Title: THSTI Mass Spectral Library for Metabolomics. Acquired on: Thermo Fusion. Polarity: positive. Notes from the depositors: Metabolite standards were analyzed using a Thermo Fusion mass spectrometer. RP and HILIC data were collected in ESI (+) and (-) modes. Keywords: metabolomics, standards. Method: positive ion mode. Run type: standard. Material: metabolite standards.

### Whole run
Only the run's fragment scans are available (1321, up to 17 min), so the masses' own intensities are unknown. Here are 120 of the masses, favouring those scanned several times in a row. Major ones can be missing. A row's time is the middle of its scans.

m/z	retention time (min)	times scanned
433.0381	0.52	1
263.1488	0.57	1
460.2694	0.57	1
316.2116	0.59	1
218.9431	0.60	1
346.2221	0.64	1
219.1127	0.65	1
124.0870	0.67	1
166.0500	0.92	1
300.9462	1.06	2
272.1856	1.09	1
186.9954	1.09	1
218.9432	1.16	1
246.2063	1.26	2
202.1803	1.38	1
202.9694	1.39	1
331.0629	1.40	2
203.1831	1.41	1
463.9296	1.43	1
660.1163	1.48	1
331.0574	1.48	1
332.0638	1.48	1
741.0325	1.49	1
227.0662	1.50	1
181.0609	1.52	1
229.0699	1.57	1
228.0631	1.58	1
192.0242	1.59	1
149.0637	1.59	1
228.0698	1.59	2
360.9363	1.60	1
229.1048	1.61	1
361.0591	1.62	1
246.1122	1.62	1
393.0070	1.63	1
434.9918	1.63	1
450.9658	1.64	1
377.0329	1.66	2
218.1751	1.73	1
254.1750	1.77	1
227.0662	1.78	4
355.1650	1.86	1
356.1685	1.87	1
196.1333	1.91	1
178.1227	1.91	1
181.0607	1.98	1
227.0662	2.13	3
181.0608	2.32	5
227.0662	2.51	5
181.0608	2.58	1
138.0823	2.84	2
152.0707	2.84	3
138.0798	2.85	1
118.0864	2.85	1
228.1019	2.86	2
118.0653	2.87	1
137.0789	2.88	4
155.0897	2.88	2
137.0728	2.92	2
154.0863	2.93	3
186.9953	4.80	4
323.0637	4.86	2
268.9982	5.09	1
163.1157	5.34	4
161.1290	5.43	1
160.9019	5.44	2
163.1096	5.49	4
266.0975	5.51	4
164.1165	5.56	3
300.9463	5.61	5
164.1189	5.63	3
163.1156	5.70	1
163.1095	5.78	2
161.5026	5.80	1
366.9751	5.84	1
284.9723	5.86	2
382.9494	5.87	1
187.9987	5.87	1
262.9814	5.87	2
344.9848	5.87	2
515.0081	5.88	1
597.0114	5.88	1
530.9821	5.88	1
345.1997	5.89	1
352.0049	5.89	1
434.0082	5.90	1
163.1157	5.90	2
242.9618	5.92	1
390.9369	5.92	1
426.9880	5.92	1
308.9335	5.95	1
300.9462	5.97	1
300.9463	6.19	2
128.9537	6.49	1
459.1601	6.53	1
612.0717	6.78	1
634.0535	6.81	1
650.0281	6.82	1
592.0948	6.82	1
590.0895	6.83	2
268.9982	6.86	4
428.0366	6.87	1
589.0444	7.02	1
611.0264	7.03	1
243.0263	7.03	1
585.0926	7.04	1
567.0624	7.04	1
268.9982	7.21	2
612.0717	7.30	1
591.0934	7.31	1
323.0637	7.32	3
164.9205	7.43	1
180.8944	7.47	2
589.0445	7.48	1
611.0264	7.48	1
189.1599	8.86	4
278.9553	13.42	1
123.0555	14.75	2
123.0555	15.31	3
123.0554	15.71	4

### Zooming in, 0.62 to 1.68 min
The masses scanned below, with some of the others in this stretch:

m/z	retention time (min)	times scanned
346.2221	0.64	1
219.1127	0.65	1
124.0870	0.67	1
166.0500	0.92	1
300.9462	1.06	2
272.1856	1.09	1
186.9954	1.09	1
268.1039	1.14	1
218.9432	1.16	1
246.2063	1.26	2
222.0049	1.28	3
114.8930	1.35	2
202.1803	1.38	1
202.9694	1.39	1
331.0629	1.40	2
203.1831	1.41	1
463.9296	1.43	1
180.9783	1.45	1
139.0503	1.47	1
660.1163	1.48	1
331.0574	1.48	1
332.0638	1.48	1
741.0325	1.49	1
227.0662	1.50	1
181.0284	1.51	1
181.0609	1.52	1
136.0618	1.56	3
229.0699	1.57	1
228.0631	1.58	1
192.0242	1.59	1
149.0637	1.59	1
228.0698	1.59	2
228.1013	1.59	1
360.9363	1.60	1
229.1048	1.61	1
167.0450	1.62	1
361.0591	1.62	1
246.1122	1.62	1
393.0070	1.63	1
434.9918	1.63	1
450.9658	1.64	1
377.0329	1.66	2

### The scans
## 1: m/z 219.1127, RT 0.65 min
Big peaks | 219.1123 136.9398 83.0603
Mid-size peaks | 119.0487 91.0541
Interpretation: Ion C12H15N2O2+, likely [M+H]+ of C12H14N2O2; structure open. (p = 0.95).
Peak assignments: m/z 219.1123 precursor; m/z 119.0487 C8H7O+; m/z 91.0541 C7H7+; m/z 83.0603 C4H7N2+
Possible structures for C12H14N2O2 [M+H]+ (probability): Cc1nccn1C(CO)c1cccc(O)c1 (in silico): 10%; not listed: 90%

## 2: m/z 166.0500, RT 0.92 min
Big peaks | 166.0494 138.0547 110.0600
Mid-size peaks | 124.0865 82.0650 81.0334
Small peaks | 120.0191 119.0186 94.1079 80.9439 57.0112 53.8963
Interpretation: Ion formula C8H8NO3+; adduct and structure open. (p = 0.99).
Peak assignments: m/z 166.0494 precursor; m/z 138.0547 C7H8NO2+ (loss of CO); m/z 110.0600 C6H8NO+ (loss of C2O2); m/z 82.0650 C5H8N+ (loss of C3O3); m/z 81.0334 C5H5O+ (loss of C3H3NO2)

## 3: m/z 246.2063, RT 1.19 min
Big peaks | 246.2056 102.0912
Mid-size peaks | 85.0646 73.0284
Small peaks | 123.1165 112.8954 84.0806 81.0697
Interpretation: Ion formula C13H28NO3+; adduct and structure open. (p = 0.98).
Peak assignments: m/z 246.2056 precursor; m/z 123.1165 C9H15+; m/z 102.0912 C5H12NO+; m/z 85.0646 C5H9O+; m/z 84.0806 C5H10N+; m/z 81.0697 C6H9+; m/z 73.0284 C3H5O2+

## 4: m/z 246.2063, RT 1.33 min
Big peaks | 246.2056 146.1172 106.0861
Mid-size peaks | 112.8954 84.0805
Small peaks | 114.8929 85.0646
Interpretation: Ion C13H28NO3+, likely [M+H]+ of C13H27NO3; structure open. (p = 0.99).
Peak assignments: m/z 246.2056 precursor; m/z 146.1172 C7H16NO2+; m/z 106.0861 C4H12NO2+; m/z 85.0646 C5H9O+; m/z 84.0805 C5H10N+
Possible structures for C13H27NO3 [M+H]+ (probability): CC1(C)CC(O)CC(C)(C)N1CCOCCO (in silico): 17%; CC(C)(O)CON1C(C)(C)CC(O)CC1(C)C: 9%; not listed: 74%

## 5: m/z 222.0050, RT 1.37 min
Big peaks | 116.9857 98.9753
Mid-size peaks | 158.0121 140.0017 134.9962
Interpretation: Reads as calcium adduct ion (CaC6H9NO4Na+). (p = 0.94)

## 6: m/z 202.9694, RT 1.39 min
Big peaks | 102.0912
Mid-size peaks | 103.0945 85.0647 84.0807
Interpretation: No formula scored well. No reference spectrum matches.

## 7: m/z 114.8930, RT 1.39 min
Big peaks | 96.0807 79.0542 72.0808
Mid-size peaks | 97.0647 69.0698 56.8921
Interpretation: No formula scored well. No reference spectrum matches.

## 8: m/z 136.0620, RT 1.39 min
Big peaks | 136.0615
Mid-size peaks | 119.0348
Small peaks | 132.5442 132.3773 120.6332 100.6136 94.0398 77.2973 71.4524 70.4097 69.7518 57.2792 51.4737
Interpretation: Ion formula C5H6N5+; adduct and structure open.

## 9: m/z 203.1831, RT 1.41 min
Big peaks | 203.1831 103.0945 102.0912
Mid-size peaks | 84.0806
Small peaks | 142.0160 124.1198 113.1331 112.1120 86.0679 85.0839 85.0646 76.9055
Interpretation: Ion formula probably C11H24NO2+. What was isolated is the M+1 isotope of that ion. (p = 0.83)

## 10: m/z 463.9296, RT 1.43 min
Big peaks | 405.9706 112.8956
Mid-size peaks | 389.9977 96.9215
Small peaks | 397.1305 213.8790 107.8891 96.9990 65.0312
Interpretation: Reads as inorganic or metal-containing ion. (p = 0.80)

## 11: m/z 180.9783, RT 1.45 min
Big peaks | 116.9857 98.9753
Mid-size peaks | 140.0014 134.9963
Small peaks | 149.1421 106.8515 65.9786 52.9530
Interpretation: Reads as inorganic or metal-containing ion. (p = 0.80)

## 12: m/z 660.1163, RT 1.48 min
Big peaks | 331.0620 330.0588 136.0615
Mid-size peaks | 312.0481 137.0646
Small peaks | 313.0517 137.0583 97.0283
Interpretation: Small ions: 136.0615 C5H6N5+, 97.0283 C5H5O2+. Possible markers: 136.0615 (protonated adenine). No formula scored well. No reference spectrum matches.

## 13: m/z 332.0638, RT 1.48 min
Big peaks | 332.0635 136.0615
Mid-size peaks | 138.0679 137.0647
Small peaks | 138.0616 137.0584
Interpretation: Small ions: 136.0615 C5H6N5+. Possible markers: 136.0615 (protonated adenine). Ranked ion formulas (unconfirmed): C14H14N5OS2+ 0.13. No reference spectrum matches.

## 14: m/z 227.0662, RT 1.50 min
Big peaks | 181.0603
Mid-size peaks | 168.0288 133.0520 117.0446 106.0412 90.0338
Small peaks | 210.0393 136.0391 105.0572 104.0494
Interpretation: Neutral formula C9H10N2O5 ([M+H]+); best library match 3-nitro-l-tyrosine, SMILES NC(Cc1ccc(O)c([N+](=O)[O-])c1)C(=O)O. Belongs to Carboxylic acids and derivatives.
Peak assignments: m/z 210.0393 C9H8NO5+ (loss of NH3); m/z 181.0603 C8H9N2O3+ (loss of CH2O2); m/z 168.0288 C7H6NO4+ (loss of C2H5NO); m/z 136.0391 C7H6NO2+ (loss of C2H5NO3); m/z 133.0520 C8H7NO+•; m/z 117.0446 C7H5N2+; m/z 106.0412 C7H6O+•; m/z 104.0494 C7H6N+; m/z 90.0338 C6H4N+

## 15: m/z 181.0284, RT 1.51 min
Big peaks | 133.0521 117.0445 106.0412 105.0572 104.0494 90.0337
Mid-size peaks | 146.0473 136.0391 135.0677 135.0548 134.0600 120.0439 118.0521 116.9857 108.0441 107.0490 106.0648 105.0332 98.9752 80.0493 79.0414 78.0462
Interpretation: Reads as calcium adduct ion (CaC6H9N2O2+). This scan alone may not settle the call. (p = 0.88)

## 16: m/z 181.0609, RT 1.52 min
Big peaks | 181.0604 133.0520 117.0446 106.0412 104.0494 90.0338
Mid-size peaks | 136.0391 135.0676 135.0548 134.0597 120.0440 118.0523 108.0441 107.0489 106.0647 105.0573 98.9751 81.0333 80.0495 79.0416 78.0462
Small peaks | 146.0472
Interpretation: Ion formula C8H9N2O3+; adduct and structure open. May be an in-source fragment. (p = 1.00).
Peak assignments: m/z 181.0604 precursor; m/z 136.0391 C7H6NO2+ (loss of CH3NO); m/z 120.0440 C7H6NO+ (loss of CH3NO2); m/z 118.0523 C7H6N2+•; m/z 117.0446 C7H5N2+ (loss of CH2O2 + H2O); m/z 107.0489 C7H7O+ (loss of CH2N2O2); m/z 106.0647 C7H8N+ (loss of CHNO3); m/z 106.0412 C7H6O+•; m/z 105.0573 C7H7N+•; m/z 104.0494 C7H6N+ (loss of CH3NO3); m/z 90.0338 C6H4N+ (loss of C2H5NO3); m/z 81.0333 C5H5O+; m/z 80.0495 C5H6N+; m/z 79.0416 C5H5N+•; m/z 78.0462 C6H6+•

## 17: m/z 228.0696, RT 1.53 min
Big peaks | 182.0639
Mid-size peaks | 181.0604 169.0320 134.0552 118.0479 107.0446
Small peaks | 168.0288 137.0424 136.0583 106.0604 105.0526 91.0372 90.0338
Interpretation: Ion formula C9H11N2O5+; adduct and structure open. What was isolated is the M+1 isotope of that ion.

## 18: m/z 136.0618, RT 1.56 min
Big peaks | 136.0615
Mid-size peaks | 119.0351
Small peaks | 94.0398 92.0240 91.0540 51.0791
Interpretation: Ion formula C5H6N5+; adduct and structure open. (p = 1.00).
Peak assignments: m/z 136.0615 precursor; m/z 119.0351 C5H3N4+ (loss of NH3); m/z 94.0398 C4H4N3+ (loss of CH2N2); m/z 92.0240 C4H2N3+ (loss of CH4N2)

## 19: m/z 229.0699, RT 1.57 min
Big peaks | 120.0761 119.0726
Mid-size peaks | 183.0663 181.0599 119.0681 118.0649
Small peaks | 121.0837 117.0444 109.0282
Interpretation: Small ions: 118.0649 C8H8N+, 117.0444 C7H5N2+. No formula scored well. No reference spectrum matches.

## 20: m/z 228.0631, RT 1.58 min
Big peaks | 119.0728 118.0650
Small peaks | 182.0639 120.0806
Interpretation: Small ions: 120.0806 C8H10N+, 118.0650 C8H8N+. Ranked ion formulas (unconfirmed): C11H11NNaO3+ 0.14; C11H9F3NO+ 0.12. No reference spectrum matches.

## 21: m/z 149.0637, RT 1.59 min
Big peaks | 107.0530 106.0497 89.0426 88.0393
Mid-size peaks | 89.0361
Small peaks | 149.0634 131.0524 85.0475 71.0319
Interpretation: Neutral losses: C2H2O to 107.0530, C2H4O2 to 89.0426. No formula scored well. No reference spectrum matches.

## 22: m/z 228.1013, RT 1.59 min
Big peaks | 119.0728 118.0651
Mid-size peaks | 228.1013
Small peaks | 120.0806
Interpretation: Ion formula probably C14H14NO2+. (p = 0.89).
Peak assignments: m/z 228.1013 precursor; m/z 120.0806 C8H10N+; m/z 119.0728 C8H9N+•; m/z 118.0651 C8H8N+

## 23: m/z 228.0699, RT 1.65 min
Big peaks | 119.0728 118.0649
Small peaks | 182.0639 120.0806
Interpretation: [M+H]+ of C9H10N2O5; best candidate, uncertain: 3-nitro-l-tyrosine, NC(Cc1ccc(O)c([N+](=O)[O-])c1)C(=O)O. (p = 0.53) Class: Carboxylic acids and derivatives. What was isolated is the M+1 isotope of that ion.

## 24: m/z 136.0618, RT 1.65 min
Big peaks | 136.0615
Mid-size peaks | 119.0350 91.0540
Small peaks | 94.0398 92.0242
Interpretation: Ion formula C5H6N5+; adduct and structure open. (p = 1.00). Class: Imidazopyrimidines.
Peak assignments: m/z 136.0615 precursor; m/z 119.0350 C5H3N4+ (loss of NH3); m/z 94.0398 C4H4N3+ (loss of CH2N2); m/z 92.0242 C4H2N3+ (loss of CH4N2)

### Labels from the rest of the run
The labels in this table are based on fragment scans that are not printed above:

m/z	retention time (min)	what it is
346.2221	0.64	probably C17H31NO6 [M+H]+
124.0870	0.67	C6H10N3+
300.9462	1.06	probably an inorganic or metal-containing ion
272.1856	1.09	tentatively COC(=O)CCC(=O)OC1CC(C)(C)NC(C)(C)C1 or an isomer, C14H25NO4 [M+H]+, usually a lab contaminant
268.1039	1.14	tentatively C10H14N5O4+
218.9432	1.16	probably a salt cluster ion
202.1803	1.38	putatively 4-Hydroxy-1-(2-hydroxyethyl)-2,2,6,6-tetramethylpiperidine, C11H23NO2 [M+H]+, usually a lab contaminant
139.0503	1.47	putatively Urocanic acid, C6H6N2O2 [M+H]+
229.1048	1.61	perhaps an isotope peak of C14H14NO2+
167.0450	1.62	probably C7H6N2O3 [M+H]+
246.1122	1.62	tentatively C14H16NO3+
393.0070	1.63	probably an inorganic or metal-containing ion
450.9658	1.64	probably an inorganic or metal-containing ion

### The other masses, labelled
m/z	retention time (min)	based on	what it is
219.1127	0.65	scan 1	probably C12H14N2O2 [M+H]+
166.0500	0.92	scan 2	C8H8NO3+
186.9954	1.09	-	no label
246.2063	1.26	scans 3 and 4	probably C13H27NO3 [M+H]+
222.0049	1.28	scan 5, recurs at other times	probably a calcium adduct ion (perhaps background, or a peak's tail)
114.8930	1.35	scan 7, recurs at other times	no label (perhaps background, or a peak's tail)
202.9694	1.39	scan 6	no label
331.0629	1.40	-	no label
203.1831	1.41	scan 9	perhaps an isotope peak of C11H24NO2+
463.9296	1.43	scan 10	probably an inorganic or metal-containing ion
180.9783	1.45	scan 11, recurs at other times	probably an inorganic or metal-containing ion (perhaps background, or a peak's tail)
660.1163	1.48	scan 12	no label
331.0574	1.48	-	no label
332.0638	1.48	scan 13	no label
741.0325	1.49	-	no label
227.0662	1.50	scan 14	putatively 3-nitro-l-tyrosine, C9H10N2O5 [M+H]+
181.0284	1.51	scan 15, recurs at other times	probably a calcium adduct ion (perhaps background, or a peak's tail)
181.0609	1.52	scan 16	C8H9N2O3+
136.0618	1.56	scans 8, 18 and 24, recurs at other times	probably C5H6N5+ (perhaps background, or a peak's tail)
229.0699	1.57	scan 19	no label
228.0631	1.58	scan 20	no label
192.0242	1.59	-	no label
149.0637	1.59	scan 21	no label
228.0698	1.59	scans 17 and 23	perhaps an isotope peak of C9H11N2O5+
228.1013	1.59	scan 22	tentatively C14H14NO2+
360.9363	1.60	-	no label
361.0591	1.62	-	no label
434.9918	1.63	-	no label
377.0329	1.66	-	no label